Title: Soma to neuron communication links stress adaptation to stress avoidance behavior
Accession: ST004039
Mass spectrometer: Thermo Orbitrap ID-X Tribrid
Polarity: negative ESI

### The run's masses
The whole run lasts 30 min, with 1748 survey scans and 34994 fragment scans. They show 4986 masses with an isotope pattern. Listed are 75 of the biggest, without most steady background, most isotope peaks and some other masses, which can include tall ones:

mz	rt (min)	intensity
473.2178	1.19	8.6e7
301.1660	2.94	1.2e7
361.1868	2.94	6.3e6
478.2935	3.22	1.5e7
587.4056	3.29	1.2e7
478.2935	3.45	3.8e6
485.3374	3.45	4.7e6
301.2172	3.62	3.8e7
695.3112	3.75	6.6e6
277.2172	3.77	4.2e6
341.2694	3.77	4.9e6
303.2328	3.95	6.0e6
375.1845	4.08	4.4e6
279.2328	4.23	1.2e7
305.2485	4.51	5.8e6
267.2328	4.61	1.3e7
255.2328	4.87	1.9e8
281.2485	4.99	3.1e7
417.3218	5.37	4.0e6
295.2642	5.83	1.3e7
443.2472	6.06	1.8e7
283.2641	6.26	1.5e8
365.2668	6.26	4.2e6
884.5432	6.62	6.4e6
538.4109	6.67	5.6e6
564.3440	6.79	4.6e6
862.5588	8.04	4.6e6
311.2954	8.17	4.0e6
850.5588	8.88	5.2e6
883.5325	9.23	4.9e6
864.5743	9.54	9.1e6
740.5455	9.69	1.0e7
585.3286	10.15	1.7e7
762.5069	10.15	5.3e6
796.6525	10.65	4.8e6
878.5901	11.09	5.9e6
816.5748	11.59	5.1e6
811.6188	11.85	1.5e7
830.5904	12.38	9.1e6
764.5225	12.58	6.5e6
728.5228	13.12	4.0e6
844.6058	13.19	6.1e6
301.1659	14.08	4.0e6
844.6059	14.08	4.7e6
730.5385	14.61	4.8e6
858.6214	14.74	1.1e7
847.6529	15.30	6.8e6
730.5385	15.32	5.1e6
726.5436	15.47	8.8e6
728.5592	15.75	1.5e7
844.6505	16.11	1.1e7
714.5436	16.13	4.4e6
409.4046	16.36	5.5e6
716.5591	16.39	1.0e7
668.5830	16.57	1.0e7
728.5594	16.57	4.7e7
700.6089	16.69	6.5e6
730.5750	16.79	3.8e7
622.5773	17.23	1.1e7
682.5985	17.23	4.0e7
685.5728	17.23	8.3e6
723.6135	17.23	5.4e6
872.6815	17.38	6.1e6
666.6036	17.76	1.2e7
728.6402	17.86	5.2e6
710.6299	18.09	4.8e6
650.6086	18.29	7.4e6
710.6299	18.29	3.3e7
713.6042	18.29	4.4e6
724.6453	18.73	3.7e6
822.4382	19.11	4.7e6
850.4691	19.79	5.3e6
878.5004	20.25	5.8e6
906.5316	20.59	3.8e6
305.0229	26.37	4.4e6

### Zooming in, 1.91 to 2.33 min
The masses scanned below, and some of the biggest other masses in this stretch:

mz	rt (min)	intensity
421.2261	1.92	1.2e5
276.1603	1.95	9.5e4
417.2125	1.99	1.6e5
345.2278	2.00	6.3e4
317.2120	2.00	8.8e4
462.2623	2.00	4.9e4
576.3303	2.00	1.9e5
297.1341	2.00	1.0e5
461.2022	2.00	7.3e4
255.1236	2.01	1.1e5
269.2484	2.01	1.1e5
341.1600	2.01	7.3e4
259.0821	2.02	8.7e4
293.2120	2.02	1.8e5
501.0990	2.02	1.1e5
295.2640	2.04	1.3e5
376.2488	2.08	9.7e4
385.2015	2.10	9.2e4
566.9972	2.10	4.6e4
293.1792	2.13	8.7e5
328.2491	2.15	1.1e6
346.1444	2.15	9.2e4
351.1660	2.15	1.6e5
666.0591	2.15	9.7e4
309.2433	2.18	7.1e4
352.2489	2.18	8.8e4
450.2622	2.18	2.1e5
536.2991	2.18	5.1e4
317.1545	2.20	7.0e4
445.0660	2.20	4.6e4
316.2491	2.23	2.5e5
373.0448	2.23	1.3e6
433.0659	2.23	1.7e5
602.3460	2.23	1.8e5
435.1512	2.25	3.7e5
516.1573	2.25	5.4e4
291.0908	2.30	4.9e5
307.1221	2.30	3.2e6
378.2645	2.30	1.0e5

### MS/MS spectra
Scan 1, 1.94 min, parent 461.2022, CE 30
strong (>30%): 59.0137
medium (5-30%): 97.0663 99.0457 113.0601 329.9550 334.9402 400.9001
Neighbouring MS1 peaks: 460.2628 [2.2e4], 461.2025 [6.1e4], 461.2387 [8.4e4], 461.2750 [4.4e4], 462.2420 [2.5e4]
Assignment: Composition C21H33O11-; not identified further. (p = 0.99).
Peak assignments: m/z 113.0601 C6H9O2-; m/z 99.0457 C5H7O2-; m/z 97.0663 C6H9O-; m/z 59.0137 C2H3O2-

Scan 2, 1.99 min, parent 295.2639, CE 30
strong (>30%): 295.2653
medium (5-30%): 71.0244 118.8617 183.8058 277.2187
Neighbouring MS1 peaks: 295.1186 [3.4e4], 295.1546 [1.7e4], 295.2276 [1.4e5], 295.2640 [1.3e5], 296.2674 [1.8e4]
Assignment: Ion formula probably C19H35O2-. The spectrum may be mixed.

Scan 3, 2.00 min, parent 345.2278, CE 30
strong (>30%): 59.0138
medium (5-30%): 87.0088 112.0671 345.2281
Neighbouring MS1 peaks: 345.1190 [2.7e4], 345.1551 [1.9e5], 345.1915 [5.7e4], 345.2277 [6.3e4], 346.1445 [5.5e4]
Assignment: Composition C18H33O6-; not identified further. (p = 0.94).
Peak assignments: m/z 345.2281 precursor; m/z 87.0088 C3H3O3-; m/z 59.0138 C2H3O2-

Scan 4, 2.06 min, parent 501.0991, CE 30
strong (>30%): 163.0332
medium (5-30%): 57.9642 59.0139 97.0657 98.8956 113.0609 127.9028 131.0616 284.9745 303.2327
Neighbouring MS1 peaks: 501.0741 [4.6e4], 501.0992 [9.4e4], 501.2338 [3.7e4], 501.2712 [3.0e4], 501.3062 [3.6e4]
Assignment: Unknown. The spectrum may be mixed.

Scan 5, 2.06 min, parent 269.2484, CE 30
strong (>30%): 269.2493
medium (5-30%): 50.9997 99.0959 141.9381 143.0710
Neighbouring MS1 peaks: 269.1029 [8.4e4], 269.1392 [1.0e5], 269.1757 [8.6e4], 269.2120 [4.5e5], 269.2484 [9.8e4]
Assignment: Ion formula probably C17H33O2-. This scan alone may not settle the call. The spectrum may be mixed.

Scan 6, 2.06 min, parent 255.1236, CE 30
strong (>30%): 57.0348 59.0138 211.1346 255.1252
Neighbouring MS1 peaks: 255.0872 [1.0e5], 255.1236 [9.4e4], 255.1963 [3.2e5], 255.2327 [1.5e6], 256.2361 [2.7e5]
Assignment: Composition C13H19O5-; not identified further. (p = 0.99).
Peak assignments: m/z 255.1252 precursor; m/z 211.1346 C12H19O3- (CO2 lost); m/z 59.0138 C2H3O2-; m/z 57.0348 C3H5O-

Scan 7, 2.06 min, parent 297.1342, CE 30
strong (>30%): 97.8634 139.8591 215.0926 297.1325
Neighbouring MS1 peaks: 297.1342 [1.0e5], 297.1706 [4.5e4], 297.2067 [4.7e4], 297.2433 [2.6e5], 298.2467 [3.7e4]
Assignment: Ion formula probably C15H21O6-. This scan alone may not settle the call. The spectrum may be mixed.

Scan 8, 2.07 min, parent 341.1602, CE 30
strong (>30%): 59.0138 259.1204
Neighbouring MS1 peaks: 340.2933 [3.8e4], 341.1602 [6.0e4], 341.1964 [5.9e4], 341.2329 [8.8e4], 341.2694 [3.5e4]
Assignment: Composition C17H25O7-; not identified further. (p = 0.97).
Peak assignments: m/z 59.0138 C2H3O2-

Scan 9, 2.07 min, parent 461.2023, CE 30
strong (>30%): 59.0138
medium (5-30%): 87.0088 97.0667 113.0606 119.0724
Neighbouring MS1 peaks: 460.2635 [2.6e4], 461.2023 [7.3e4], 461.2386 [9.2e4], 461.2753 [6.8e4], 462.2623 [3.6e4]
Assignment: Composition C21H33O11-; not identified further. (p = 0.97).
Peak assignments: m/z 113.0606 C6H9O2-; m/z 97.0667 C6H9O-; m/z 87.0088 C3H3O3-; m/z 59.0138 C2H3O2-

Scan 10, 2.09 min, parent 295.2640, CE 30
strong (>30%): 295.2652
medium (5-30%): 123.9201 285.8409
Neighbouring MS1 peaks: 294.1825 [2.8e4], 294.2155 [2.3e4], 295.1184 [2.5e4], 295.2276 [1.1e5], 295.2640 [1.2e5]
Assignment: Composition C19H35O2-; not identified further. This scan alone may not settle the call. The spectrum may be mixed.

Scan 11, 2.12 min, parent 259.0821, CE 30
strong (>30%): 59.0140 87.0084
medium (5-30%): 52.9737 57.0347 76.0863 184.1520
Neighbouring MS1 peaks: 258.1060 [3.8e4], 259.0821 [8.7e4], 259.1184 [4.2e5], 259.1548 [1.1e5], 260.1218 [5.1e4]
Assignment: Composition C11H15O7-; not identified further. (p = 0.99).
Peak assignments: m/z 87.0084 C3H3O3-; m/z 59.0140 C2H3O2-; m/z 57.0347 C3H5O-

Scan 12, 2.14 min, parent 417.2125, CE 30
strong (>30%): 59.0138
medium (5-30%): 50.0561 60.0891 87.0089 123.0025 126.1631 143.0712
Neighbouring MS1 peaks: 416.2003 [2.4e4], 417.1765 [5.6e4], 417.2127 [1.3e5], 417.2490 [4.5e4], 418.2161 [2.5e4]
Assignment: Composition C20H33O9-; not identified further. (p = 0.97).
Peak assignments: m/z 143.0712 C7H11O3-; m/z 87.0089 C3H3O3-; m/z 59.0138 C2H3O2-

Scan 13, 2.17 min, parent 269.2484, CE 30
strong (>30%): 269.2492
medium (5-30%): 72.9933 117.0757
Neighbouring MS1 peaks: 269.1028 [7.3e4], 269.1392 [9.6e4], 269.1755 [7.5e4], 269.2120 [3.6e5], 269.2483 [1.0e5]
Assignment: Ion formula probably C17H33O2-. This scan alone may not settle the call. The spectrum may be mixed.

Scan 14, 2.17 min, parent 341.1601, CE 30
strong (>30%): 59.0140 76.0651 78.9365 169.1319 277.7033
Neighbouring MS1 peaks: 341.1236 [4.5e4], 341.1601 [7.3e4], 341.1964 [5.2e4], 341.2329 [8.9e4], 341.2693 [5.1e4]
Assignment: Ion formula probably C17H25O7-. The spectrum may be mixed.

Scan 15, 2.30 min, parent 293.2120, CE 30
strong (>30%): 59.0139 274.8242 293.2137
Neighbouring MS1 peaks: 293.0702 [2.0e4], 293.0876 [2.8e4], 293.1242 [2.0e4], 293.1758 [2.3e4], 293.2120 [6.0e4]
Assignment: Composition C18H29O3-; not identified further. This scan alone may not settle the call. (p = 0.96) The spectrum may be mixed.
Peak assignments: m/z 293.2137 precursor; m/z 59.0139 C2H3O2-

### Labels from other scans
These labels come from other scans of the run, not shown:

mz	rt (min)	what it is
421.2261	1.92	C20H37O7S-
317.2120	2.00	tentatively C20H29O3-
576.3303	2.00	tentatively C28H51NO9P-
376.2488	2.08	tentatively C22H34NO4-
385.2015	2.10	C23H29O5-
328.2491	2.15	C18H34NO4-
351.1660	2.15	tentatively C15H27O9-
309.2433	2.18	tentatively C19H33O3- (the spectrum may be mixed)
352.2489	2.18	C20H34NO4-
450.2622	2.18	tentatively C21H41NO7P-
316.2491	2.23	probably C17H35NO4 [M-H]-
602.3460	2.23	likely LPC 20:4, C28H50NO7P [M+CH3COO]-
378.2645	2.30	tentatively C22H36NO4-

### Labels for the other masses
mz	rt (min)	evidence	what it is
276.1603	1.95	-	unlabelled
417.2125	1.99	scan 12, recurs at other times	C20H33O9- (perhaps background, or a peak's tail)
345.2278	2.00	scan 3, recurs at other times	C18H33O6- (perhaps background, or a peak's tail)
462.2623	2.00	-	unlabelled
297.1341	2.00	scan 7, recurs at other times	tentatively C15H21O6- (the spectrum may be mixed) (perhaps background, or a peak's tail)
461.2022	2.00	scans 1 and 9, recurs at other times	C21H33O11- (perhaps background, or a peak's tail)
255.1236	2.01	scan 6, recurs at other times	C13H19O5- (perhaps background, or a peak's tail)
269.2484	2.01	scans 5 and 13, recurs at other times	tentatively C17H33O2- (the spectrum may be mixed) (perhaps background, or a peak's tail)
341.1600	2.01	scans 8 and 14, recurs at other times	C17H25O7- (perhaps background, or a peak's tail)
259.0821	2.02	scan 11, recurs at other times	C11H15O7- (perhaps background, or a peak's tail)
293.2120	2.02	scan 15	probably C18H29O3- (the spectrum may be mixed)
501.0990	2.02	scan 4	unlabelled
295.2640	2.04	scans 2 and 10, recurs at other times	tentatively C19H35O2- (the spectrum may be mixed) (perhaps background, or a peak's tail)
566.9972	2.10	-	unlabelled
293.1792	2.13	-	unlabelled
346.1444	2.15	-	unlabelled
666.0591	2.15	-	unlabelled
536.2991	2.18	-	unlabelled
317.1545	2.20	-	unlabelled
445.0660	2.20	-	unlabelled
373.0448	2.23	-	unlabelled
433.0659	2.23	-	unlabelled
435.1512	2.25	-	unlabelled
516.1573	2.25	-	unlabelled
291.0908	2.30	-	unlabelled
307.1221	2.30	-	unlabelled